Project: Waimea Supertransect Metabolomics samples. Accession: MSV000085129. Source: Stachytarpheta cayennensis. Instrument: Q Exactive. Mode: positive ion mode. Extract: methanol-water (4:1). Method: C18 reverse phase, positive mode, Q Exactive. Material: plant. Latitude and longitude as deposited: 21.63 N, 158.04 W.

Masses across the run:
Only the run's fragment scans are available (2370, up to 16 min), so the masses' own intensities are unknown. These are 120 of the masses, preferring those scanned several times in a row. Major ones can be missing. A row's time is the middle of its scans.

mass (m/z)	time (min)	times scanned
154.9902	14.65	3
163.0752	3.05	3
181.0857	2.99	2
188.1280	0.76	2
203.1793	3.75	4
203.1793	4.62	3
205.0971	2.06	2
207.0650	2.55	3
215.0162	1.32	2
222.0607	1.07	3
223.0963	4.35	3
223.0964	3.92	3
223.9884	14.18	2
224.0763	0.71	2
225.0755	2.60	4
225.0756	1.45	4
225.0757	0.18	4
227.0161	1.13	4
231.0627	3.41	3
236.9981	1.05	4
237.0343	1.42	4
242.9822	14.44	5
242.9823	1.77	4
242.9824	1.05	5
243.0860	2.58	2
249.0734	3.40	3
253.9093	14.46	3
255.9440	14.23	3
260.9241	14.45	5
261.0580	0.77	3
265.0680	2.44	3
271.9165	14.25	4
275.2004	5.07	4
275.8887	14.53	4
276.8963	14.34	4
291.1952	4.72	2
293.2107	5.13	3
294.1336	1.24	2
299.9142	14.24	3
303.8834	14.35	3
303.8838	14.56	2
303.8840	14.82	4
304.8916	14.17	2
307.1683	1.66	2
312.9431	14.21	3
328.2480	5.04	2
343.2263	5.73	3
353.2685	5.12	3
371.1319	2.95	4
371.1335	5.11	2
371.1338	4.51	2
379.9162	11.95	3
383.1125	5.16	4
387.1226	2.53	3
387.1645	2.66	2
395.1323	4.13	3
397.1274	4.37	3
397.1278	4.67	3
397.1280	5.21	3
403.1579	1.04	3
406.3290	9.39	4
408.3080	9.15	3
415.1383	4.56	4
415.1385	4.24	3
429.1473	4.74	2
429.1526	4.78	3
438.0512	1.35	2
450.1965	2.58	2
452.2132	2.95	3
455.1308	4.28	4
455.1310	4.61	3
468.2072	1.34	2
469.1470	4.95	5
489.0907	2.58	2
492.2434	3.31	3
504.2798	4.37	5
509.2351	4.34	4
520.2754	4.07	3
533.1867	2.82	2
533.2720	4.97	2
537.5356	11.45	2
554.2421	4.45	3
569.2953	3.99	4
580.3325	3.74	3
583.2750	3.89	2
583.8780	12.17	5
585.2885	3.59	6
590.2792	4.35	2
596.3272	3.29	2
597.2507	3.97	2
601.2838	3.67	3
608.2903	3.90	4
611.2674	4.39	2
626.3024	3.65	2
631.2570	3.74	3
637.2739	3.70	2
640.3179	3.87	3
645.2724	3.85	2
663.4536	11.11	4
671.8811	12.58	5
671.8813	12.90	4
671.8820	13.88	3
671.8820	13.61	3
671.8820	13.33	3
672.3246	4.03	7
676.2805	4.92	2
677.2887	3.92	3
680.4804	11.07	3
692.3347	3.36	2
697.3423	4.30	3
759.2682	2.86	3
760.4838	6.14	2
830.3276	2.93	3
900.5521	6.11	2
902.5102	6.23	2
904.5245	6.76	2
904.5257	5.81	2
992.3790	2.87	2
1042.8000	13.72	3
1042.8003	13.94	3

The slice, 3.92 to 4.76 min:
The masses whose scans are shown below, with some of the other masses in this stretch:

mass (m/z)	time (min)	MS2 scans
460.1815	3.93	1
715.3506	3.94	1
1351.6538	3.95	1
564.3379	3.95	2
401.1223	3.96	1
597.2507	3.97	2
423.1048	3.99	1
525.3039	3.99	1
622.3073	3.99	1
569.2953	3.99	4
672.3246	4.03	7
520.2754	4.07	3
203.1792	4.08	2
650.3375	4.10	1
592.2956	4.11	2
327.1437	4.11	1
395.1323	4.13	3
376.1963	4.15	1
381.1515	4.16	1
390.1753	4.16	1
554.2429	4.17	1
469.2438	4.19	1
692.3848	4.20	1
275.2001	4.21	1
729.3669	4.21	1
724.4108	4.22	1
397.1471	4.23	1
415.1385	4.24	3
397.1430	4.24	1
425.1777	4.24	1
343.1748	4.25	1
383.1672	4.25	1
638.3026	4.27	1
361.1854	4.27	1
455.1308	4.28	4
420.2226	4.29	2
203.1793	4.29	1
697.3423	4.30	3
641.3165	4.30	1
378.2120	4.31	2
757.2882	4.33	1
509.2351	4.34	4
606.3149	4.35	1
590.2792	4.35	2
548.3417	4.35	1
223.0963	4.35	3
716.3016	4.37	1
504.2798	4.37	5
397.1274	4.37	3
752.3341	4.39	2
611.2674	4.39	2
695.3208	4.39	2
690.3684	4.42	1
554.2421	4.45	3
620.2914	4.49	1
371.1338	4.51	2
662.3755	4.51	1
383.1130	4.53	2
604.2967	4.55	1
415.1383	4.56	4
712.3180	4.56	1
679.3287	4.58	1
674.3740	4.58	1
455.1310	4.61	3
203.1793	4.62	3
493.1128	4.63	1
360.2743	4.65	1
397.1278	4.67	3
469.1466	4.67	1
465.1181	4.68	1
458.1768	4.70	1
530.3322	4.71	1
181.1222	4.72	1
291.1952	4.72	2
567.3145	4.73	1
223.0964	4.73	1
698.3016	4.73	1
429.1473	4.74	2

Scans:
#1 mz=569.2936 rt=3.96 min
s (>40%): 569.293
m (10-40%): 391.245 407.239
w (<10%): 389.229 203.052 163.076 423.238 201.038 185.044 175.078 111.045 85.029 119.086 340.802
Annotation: C27H46NaO11+; most likely C27H46O11 as [M+Na]+. No structure assigned. Confidence 0.89.
Peaks: 163.076 = C10H11O2+ | 201.038 = C6H10NaO6+ | 203.052 = C6H12NaO6+ | 389.229 = C21H34NaO5+ | 391.245 = C21H36NaO5+ | 423.238 = C23H35O7+ | 569.293 = precursor

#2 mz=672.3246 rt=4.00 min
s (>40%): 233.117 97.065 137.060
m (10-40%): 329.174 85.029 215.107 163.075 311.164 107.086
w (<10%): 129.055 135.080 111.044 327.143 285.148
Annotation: By mass alone: 135.080 C9H11O+, 129.055 C6H9O3+, 111.044 C6H7O2+, 107.086 C8H11+, 97.065 C6H9O+, 85.029 C4H5O2+. No formula scored well. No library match.

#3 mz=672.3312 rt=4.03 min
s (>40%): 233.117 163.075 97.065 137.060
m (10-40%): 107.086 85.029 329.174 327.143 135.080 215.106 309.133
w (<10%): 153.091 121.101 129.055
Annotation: Formula candidates: C43H46NO6+, score 0.62. The first would be C43H45NO6 as [M+H]+. Assuming C43H46NO6+: peaks explained: 329.174 C20H25O4+, 309.133 C16H21O6+, 233.117 C14H17O3+, 215.106 C14H15O2+, 163.075 C10H11O2+, 153.091 C9H13O2+, 137.060 C8H9O2+, 135.080 C9H11O+, 129.055 C6H9O3+, 121.101 C9H13+, 107.086 C8H11+, 97.065 C6H9O+, 85.029 C4H5O2+. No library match.

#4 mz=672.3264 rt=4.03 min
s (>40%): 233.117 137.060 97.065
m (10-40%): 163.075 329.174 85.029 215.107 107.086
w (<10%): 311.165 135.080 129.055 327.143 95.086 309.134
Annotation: By mass alone: 135.080 C9H11O+, 129.055 C6H9O3+, 107.086 C8H11+, 97.065 C6H9O+, 95.086 C7H11+, 85.029 C4H5O2+. No formula scored well. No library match.

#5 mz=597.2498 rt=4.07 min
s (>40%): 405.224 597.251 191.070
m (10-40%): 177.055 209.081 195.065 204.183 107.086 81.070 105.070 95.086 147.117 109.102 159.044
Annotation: C27H42NaO13+; most likely C27H42O13 as [M+Na]+. No structure assigned. This scan alone may not settle the call. Confidence 0.75.
Peaks: 81.070 = C6H9+ | 95.086 = C7H11+ | 105.070 = C8H9+ | 107.086 = C8H11+ | 109.102 = C8H13+ | 147.117 = C11H15+ | 159.044 = C10H7O2+ | 177.055 = C10H9O3+ | 191.070 = C11H11O3+ | 195.065 = C10H11O4+ | 209.081 = C11H13O4+ | 405.224 = C21H34NaO6+ | 597.251 = precursor

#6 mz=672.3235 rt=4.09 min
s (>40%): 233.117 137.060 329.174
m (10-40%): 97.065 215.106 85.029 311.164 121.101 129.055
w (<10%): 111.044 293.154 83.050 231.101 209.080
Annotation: By mass alone: 129.055 C6H9O3+, 121.101 C9H13+, 111.044 C6H7O2+, 97.065 C6H9O+, 85.029 C4H5O2+. Formula candidates: C32H50NO14+, score 0.27. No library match.

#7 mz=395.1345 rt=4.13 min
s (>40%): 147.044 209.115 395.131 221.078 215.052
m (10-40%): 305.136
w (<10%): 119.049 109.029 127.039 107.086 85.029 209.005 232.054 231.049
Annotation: By mass alone: 127.039 C6H7O3+, 109.029 C6H5O2+, 107.086 C8H11+, 85.029 C4H5O2+. No formula scored well. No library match.

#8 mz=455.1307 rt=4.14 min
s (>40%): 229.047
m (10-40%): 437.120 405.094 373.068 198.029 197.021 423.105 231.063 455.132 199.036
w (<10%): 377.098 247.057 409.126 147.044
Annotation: Tentative composition C22H24NaO9+. Confidence 0.66.
Peaks: 147.044 = C9H7O2+ | 197.021 = C10H6NaO3+ | 198.029 = C10H7NaO3+• | 199.036 = C10H8NaO3+ | 229.047 = C11H10NaO4+ | 231.063 = C11H12NaO4+ | 409.126 = C21H22NaO7+ (CH2O2 lost) | 423.105 = C21H20NaO8+ (CH4O lost) | 437.120 = C22H22NaO8+ (H2O lost) | 455.132 = precursor

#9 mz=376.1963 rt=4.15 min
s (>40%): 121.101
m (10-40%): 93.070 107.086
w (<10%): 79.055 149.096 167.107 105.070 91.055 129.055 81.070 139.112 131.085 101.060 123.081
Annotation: C17H30NO8+; most likely C17H26O8 as [M+NH4]+. No structure assigned. Confidence 0.98.
Peaks: 79.055 = C6H7+ | 93.070 = C7H9+ | 107.086 = C8H11+ | 121.101 = C9H13+ | 149.096 = C10H13O+

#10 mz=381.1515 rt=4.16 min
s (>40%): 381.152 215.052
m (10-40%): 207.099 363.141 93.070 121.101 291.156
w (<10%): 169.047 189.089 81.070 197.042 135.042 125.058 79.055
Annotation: Elutes with scan 9, and together they fit one molecule, C17H26O8, as [M+NH4]+ there and [M+Na]+ here. That would make the ion C17H26NaO8+.
Peaks: 81.070 = C6H9+ | 93.070 = C7H9+ | 121.101 = C9H13+ | 169.047 = C6H10NaO4+ | 189.089 = C10H14NaO2+ | 207.099 = C10H16NaO3+ | 215.052 = C7H12NaO6+ | 291.156 = C15H24NaO4+ (C2H2O4 lost) | 363.141 = C17H24NaO7+ (H2O lost) | 381.152 = precursor

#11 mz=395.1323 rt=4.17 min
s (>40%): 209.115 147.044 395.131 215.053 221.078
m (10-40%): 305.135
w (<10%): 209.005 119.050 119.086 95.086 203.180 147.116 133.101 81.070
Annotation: Tentative composition C17H24NaO9+. Confidence 0.61.
Peaks: 81.070 = C6H9+ | 95.086 = C7H11+ | 119.050 = C8H7O+ | 119.086 = C9H11+ | 133.101 = C10H13+ | 147.044 = C9H7O2+ | 147.116 = C11H15+ | 209.005 = C7H6NaO6+ | 209.115 = C10H18NaO3+ | 215.053 = C7H12NaO6+ | 221.078 = C10H14NaO4+ | 305.135 = C15H22NaO5+ (C2H2O4 lost) | 395.131 = precursor

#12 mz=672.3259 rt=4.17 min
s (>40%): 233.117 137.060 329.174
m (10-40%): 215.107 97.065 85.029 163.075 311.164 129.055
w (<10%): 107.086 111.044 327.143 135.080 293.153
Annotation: By mass alone: 135.080 C9H11O+, 129.055 C6H9O3+, 111.044 C6H7O2+, 107.086 C8H11+, 97.065 C6H9O+, 85.029 C4H5O2+. Formula candidates: C29H56NO12P2+, score 0.11. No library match.

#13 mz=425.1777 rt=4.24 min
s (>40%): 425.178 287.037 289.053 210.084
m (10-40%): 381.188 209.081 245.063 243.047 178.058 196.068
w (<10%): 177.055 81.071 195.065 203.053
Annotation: C19H30NaO9+; most likely C19H30O9 as [M+Na]+. No structure assigned. Confidence 0.98.
Ranked candidates for C19H30O9 [M+Na]+: 30% C=CC(C)(CCC=C(C)C)OC1OC(COC(=O)CC(=O)O)C(O)C(O)C1O | 27% CC(C)=CCCC(C)=CCOC1OC(COC(=O)CC(=O)O)C(O)C(O)C1O | 43% other
Peaks: 81.071 = C6H9+ | 177.055 = C10H9O3+ | 195.065 = C10H11O4+ | 203.053 = C6H12NaO6+ | 209.081 = C11H13O4+ | 243.047 = C8H12NaO7+ | 245.063 = C8H14NaO7+ | 287.037 = C9H12NaO9+ | 289.053 = C9H14NaO9+ | 381.188 = C18H30NaO7+ (CO2 lost) | 425.178 = precursor

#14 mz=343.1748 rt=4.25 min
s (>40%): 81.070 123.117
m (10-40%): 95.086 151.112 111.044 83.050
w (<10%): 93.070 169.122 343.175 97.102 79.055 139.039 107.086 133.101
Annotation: Composition C17H27O7+; not identified further. Confidence 0.92.
Peaks: 79.055 = C6H7+ | 81.070 = C6H9+ | 83.050 = C5H7O+ | 93.070 = C7H9+ | 95.086 = C7H11+ | 97.102 = C7H13+ | 107.086 = C8H11+ | 111.044 = C6H7O2+ | 123.117 = C9H15+ | 133.101 = C10H13+ | 139.039 = C7H7O3+ | 151.112 = C10H15O+ | 169.122 = C10H17O2+ | 343.175 = precursor

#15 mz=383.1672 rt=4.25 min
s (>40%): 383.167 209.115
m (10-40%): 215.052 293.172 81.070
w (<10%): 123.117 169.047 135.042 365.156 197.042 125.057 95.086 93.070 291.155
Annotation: C17H28NaO8+; most likely C17H28O8 as [M+Na]+. No structure assigned. Confidence 0.97.
Peaks: 81.070 = C6H9+ | 123.117 = C9H15+ | 135.042 = C6H8NaO2+ | 169.047 = C6H10NaO4+ | 209.115 = C10H18NaO3+ | 215.052 = C7H12NaO6+ | 293.172 = C15H26NaO4+ (C2H2O4 lost) | 383.167 = precursor

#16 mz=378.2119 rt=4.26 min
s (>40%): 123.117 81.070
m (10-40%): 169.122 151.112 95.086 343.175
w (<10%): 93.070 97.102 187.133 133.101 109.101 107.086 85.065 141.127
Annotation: Appears at about the same time as scan 15, and the two masses fit one molecule, C17H28O8, as [M+Na]+ there and [M+NH4]+ here. The ion is then C17H32NO8+.
Peaks: 81.070 = C6H9+ | 93.070 = C7H9+ | 95.086 = C7H11+ | 97.102 = C7H13+ | 107.086 = C8H11+ | 109.101 = C8H13+ | 123.117 = C9H15+ | 133.101 = C10H13+ | 151.112 = C10H15O+ | 169.122 = C10H17O2+ | 187.133 = C10H19O3+ | 343.175 = C17H27O7+ (H2O + NH3 lost)

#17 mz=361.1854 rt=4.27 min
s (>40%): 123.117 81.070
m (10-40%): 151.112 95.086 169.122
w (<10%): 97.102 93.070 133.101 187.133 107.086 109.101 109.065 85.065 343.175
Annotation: Appears at about the same time as scan 15, and together they fit one molecule, C17H28O8, as [M+Na]+ there and [M+H]+ here. The ion is then C17H29O8+.
Peaks: 81.070 = C6H9+ | 85.065 = C5H9O+ | 93.070 = C7H9+ | 95.086 = C7H11+ | 97.102 = C7H13+ | 107.086 = C8H11+ | 109.065 = C7H9O+ | 109.101 = C8H13+ | 123.117 = C9H15+ | 133.101 = C10H13+ | 151.112 = C10H15O+ | 169.122 = C10H17O2+ | 187.133 = C10H19O3+ | 343.175 = C17H27O7+ (H2O lost)

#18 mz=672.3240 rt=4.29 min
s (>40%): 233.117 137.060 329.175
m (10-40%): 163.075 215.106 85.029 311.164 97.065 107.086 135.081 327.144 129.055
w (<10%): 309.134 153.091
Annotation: Tentative composition C32H50NO14+. This ion alone may not settle the call. Confidence 0.64.
Peaks: 85.029 = C4H5O2+ | 97.065 = C6H9O+ | 107.086 = C8H11+ | 129.055 = C6H9O3+ | 135.081 = C9H11O+ | 137.060 = C8H9O2+ | 153.091 = C9H13O2+ | 163.075 = C10H11O2+ | 215.106 = C14H15O2+ | 233.117 = C14H17O3+ | 309.134 = C16H21O6+ | 311.164 = C20H23O3+ | 327.144 = C16H23O7+ | 329.175 = C20H25O4+

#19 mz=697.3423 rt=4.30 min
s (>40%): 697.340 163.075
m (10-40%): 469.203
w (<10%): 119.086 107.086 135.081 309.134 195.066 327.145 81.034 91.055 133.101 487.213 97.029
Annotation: Tentative composition C33H54NaO14+. This ion alone may not settle the call. Confidence 0.62.
Peaks: 81.034 = C5H5O+ | 91.055 = C7H7+ | 97.029 = C5H5O2+ | 107.086 = C8H11+ | 119.086 = C9H11+ | 133.101 = C10H13+ | 135.081 = C9H11O+ | 163.075 = C10H11O2+ | 195.066 = C10H11O4+ | 309.134 = C16H21O6+ | 327.145 = C16H23O7+ | 697.340 = precursor

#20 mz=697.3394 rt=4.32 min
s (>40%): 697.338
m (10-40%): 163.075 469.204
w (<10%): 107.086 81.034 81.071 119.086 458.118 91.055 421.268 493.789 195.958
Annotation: Tentatively the lipid MGDG 24:4;O4 (C33H54O14, [M+Na]+). This ion alone may not settle the call. Confidence 0.63.
Peaks: 81.034 = C5H5O+ | 81.071 = C6H9+ | 91.055 = C7H7+ | 107.086 = C8H11+ | 119.086 = C9H11+ | 163.075 = C10H11O2+ | 469.204 = C21H34NaO10+ | 697.338 = precursor

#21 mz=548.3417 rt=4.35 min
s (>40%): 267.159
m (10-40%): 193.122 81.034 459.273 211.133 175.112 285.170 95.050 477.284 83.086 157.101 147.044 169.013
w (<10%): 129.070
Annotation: C27H50NO10+; most likely C27H46O10 as [M+NH4]+. No structure assigned. Confidence 0.90.
Peaks: 81.034 = C5H5O+ | 83.086 = C6H11+ | 95.050 = C6H7O+ | 129.070 = C10H9+ | 147.044 = C9H7O2+ | 157.101 = C12H13+ | 169.013 = C7H5O5+ | 175.112 = C12H15O+ | 193.122 = C12H17O2+ | 211.133 = C12H19O3+ | 267.159 = C15H23O4+ | 285.170 = C15H25O5+ | 459.273 = C27H39O6+ | 477.284 = C27H41O7+

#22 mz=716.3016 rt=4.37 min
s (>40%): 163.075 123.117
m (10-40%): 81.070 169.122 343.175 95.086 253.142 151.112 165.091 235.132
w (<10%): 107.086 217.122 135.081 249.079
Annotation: By mass alone: 169.122 C10H17O2+, 165.091 C10H13O2+, 151.112 C10H15O+, 135.081 C9H11O+, 123.117 C9H15+, 107.086 C8H11+, 95.086 C7H11+. Formula candidates: C35H46N3O13+, score 0.10. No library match.

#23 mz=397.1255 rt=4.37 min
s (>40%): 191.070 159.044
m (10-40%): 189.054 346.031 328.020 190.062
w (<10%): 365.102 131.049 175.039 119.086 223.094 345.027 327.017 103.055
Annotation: Formula candidates: C20H22NaO7+, score 0.51. The first would be C20H22O7 as [M+Na]+. Assuming C20H22NaO7+: peaks explained: 191.070 C11H11O3+, 189.054 C11H9O3+, 175.039 C10H7O3+, 159.044 C10H7O2+, 131.049 C9H7O+, 119.086 C9H11+. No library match.

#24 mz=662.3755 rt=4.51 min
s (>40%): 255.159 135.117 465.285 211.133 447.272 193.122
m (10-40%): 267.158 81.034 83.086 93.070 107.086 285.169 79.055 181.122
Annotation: C32H56NO13+; most likely C32H52O13 as [M+NH4]+. No structure assigned. Confidence 0.92.
Peaks: 79.055 = C6H7+ | 81.034 = C5H5O+ | 83.086 = C6H11+ | 93.070 = C7H9+ | 107.086 = C8H11+ | 135.117 = C10H15+ | 181.122 = C11H17O2+ | 193.122 = C12H17O2+ | 211.133 = C12H19O3+ | 255.159 = C14H23O4+ | 285.169 = C15H25O5+ | 465.285 = C26H41O7+

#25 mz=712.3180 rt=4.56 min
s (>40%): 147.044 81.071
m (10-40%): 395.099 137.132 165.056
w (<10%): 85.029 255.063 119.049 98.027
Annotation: C34H50NO15+; most likely C34H46O15 as [M+NH4]+. No structure assigned. Confidence 0.96.
Peaks: 81.071 = C6H9+ | 85.029 = C4H5O2+ | 119.049 = C8H7O+ | 137.132 = C10H17+ | 147.044 = C9H7O2+

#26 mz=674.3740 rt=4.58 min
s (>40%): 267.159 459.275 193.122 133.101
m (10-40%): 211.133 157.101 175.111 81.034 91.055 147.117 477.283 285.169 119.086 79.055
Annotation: C33H56NO13+; most likely C33H52O13 as [M+NH4]+. No structure assigned. Confidence 0.90.
Peaks: 79.055 = C6H7+ | 81.034 = C5H5O+ | 91.055 = C7H7+ | 119.086 = C9H11+ | 133.101 = C10H13+ | 147.117 = C11H15+ | 157.101 = C12H13+ | 175.111 = C12H15O+ | 193.122 = C12H17O2+ | 211.133 = C12H19O3+ | 267.159 = C15H23O4+ | 285.169 = C15H25O5+

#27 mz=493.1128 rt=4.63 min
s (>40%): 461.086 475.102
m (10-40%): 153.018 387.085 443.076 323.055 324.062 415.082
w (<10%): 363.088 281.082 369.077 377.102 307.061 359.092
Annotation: C26H21O10+; most likely C26H20O10 as [M+H]+. No structure assigned. Confidence 0.97.
Peaks: 153.018 = C7H5O4+ | 323.055 = C18H11O6+ | 369.077 = C23H13O5+ | 377.102 = C22H17O6+ | 415.082 = C24H15O7+ (C2H6O3 lost) | 443.076 = C25H15O8+ | 461.086 = C25H17O9+ (CH4O lost) | 475.102 = C26H19O9+ (H2O lost)

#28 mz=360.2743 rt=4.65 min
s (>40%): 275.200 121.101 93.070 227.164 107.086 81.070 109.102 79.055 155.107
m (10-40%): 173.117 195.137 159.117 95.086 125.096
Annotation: C19H38NO5+; most likely C19H34O5 as [M+NH4]+. No structure assigned. Confidence 0.92.
Peaks: 79.055 = C6H7+ | 81.070 = C6H9+ | 93.070 = C7H9+ | 95.086 = C7H11+ | 107.086 = C8H11+ | 109.102 = C8H13+ | 121.101 = C9H13+ | 125.096 = C8H13O+ | 155.107 = C9H15O2+ | 159.117 = C12H15+ | 173.117 = C9H17O3+ | 195.137 = C12H19O2+ | 227.164 = C13H23O3+ | 275.200 = C18H27O2+

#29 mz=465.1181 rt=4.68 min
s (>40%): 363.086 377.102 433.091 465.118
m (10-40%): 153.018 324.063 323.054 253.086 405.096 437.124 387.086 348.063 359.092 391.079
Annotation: Composition C25H21O9+; not identified further. Confidence 0.99.
Peaks: 153.018 = C7H5O4+ | 253.086 = C16H13O3+ | 324.063 = C18H12O6+• | 348.063 = C20H12O6+• | 359.092 = C22H15O5+ | 363.086 = C21H15O6+ | 377.102 = C22H17O6+ (C3H4O3 lost) | 387.086 = C23H15O6+ (C2H6O3 lost) | 405.096 = C23H17O7+ (C2H4O2 lost) | 433.091 = C24H17O8+ (CH4O lost) | 437.124 = C24H21O8+ (CO lost) | 465.118 = precursor

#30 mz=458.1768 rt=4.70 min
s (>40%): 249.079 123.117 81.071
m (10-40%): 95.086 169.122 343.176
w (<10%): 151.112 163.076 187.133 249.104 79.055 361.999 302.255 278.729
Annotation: By mass alone: 169.122 C10H17O2+, 151.112 C10H15O+, 123.117 C9H15+, 95.086 C7H11+, 79.055 C6H7+. No formula scored well. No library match.

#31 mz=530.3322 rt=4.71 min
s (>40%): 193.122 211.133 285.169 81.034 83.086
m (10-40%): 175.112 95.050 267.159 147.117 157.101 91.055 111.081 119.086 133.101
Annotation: C27H48NO9+; most likely C27H44O9 as [M+NH4]+. No structure assigned. Confidence 0.96.
Peaks: 81.034 = C5H5O+ | 83.086 = C6H11+ | 91.055 = C7H7+ | 95.050 = C6H7O+ | 111.081 = C7H11O+ | 119.086 = C9H11+ | 133.101 = C10H13+ | 147.117 = C11H15+ | 157.101 = C12H13+ | 175.112 = C12H15O+ | 193.122 = C12H17O2+ | 211.133 = C12H19O3+ | 267.159 = C15H23O4+ | 285.169 = C15H25O5+

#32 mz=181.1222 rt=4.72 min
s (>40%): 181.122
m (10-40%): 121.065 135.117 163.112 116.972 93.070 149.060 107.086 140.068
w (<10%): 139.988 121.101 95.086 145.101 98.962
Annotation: [M+H]+ of C11H16O2, probably Dihydroactinidiolide, CC1(C)CCCC2(C)OC(=O)C=C12. Confidence 0.87.
Ranked candidates for C11H16O2 [M+H]+: 87% Dihydroactinidiolide, CC1(C)CCCC2(C)OC(=O)C=C12 | 13% other
Peaks: 93.070 = C7H9+ (C4H8O2 lost) | 95.086 = C7H11+ (C4H6O2 lost) | 107.086 = C8H11+ (C3H6O2 lost) | 121.065 = C8H9O+ (C3H8O lost) | 121.101 = C9H13+ (C2H4O2 lost) | 135.117 = C10H15+ (CH2O2 lost) | 145.101 = C11H13+ (2 H2O lost) | 163.112 = C11H15O+ (H2O lost) | 181.122 = precursor

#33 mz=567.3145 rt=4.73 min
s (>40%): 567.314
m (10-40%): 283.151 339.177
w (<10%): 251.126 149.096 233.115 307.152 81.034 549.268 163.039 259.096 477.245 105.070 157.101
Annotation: C28H48NaO10+; most likely C28H48O10 as [M+Na]+. No structure assigned. This scan alone may not settle the call. Confidence 0.87.
Peaks: 81.034 = C5H5O+ | 105.070 = C8H9+ | 149.096 = C10H13O+ | 157.101 = C12H13+ | 163.039 = C9H7O3+ | 233.115 = C12H18NaO3+ | 251.126 = C12H20NaO4+ | 259.096 = C15H15O4+ | 283.151 = C13H24NaO5+ | 307.152 = C15H24NaO5+ | 339.177 = C16H28NaO6+ | 477.245 = C24H38NaO8+ (C4H10O2 lost) | 567.314 = precursor

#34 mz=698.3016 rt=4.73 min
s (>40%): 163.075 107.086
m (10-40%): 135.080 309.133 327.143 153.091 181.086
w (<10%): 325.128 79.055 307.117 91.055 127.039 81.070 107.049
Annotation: Tentative composition C33H48NO15+. Confidence 0.66.
Peaks: 79.055 = C6H7+ | 107.086 = C8H11+ | 135.080 = C9H11O+ | 153.091 = C9H13O2+ | 163.075 = C10H11O2+ | 181.086 = C10H13O3+ | 309.133 = C16H21O6+ | 325.128 = C16H21O7+

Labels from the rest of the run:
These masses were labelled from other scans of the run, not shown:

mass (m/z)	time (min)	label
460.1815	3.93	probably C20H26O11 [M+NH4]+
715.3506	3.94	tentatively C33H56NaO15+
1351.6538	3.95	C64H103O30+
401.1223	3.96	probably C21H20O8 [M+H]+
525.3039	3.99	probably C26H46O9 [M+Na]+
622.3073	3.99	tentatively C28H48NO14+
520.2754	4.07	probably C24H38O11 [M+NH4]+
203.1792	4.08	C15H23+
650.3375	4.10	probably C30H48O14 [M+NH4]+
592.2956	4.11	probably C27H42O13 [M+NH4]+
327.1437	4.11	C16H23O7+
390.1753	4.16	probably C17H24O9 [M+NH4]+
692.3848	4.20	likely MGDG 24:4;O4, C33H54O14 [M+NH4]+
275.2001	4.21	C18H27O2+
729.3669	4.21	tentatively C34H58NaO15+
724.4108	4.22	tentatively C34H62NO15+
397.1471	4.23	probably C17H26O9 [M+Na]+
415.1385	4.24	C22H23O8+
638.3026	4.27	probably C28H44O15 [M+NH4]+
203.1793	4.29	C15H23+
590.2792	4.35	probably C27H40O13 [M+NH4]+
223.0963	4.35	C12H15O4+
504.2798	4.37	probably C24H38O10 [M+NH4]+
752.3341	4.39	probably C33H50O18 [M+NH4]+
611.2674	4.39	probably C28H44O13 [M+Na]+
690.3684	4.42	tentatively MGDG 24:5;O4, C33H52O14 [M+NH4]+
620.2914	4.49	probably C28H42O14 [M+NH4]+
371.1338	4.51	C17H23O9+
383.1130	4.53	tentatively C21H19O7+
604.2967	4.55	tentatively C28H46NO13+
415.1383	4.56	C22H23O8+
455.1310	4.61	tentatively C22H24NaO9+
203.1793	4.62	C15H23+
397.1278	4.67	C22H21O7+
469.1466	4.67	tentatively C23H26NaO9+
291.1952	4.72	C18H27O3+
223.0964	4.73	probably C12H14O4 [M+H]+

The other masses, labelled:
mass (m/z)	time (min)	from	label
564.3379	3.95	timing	probably [M+NH4]+ of the molecule that gives 569.2953 (C27H46O11)
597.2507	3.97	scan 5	probably C27H42O13 [M+Na]+
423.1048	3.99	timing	probably [M+Na]+ of the molecule that gives 401.1223 (C21H20O8)
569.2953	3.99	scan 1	probably C27H46O11 [M+Na]+
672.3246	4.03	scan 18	tentatively C32H50NO14+
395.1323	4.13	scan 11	tentatively C17H24NaO9+
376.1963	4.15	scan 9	probably C17H26O8 [M+NH4]+
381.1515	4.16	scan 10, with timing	probably [M+Na]+ of the molecule that gives 376.1963 (C17H26O8)
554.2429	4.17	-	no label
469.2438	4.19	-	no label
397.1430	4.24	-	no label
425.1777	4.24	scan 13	probably C19H30O9 [M+Na]+
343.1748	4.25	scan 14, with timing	probably [M+H-H2O]+ of the molecule that gives 361.1854 (C17H28O8)
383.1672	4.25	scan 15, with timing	probably [M+Na]+ of the molecule that gives 361.1854 (C17H28O8)
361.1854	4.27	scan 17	probably C17H28O8 [M+H]+
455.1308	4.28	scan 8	tentatively C22H24NaO9+
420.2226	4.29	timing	probably [M+NH4]+ of the molecule that gives 425.1777 (C19H30O9)
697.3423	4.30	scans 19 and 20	tentatively MGDG 24:4;O4, C33H54O14 [M+Na]+
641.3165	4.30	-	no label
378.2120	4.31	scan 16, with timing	probably [M+NH4]+ of the molecule that gives 361.1854 (C17H28O8)
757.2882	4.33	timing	probably [M+Na]+ of the molecule that gives 752.3341 (C33H50O18)
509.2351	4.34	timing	probably [M+Na]+ of the molecule that gives 504.2798 (C24H38O10)
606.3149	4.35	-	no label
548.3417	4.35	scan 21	probably C27H46O10 [M+NH4]+
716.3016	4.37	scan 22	no label
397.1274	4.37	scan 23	no label
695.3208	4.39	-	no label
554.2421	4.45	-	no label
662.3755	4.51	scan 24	probably C32H52O13 [M+NH4]+
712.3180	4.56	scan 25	probably C34H46O15 [M+NH4]+
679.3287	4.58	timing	probably [M+Na]+ of the molecule that gives 674.3740 (C33H52O13)
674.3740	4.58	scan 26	probably C33H52O13 [M+NH4]+
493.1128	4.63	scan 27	probably C26H20O10 [M+H]+
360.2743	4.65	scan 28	probably C19H34O5 [M+NH4]+
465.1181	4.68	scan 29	C25H21O9+
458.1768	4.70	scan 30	no label
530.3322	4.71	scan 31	probably C27H44O9 [M+NH4]+
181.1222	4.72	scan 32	likely Dihydroactinidiolide, C11H16O2 [M+H]+
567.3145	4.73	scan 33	probably C28H48O10 [M+Na]+
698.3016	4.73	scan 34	tentatively C33H48NO15+
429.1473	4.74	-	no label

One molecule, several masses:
- At 3.96 min, 2 masses probably come from one molecule, C21H20O8: 401.1223 [M+H]+ and 423.1048 [M+Na]+.
- At 3.99 min, 2 masses probably come from one molecule, C27H46O11: 569.2953 [M+Na]+ and 564.3379 [M+NH4]+.
- At 4.15 min, 2 masses probably come from one molecule, C17H26O8: 376.1963 [M+NH4]+ and 381.1515 [M+Na]+.
- At 4.24 min, 2 masses probably come from one molecule, C19H30O9: 425.1777 [M+Na]+ and 420.2226 [M+NH4]+.
- At 4.27 min, 4 masses probably come from one molecule, C17H28O8: 361.1854 [M+H]+, 383.1672 [M+Na]+, 378.2120 [M+NH4]+ and 343.1748 [M+H-H2O]+.
- At 4.37 min, 2 masses probably come from one molecule, C24H38O10: 504.2798 [M+NH4]+ and 509.2351 [M+Na]+.
- At 4.39 min, 2 masses probably come from one molecule, C33H50O18: 752.3341 [M+NH4]+ and 757.2882 [M+Na]+.
- At 4.58 min, 2 masses probably come from one molecule, C33H52O13: 674.3740 [M+NH4]+ and 679.3287 [M+Na]+.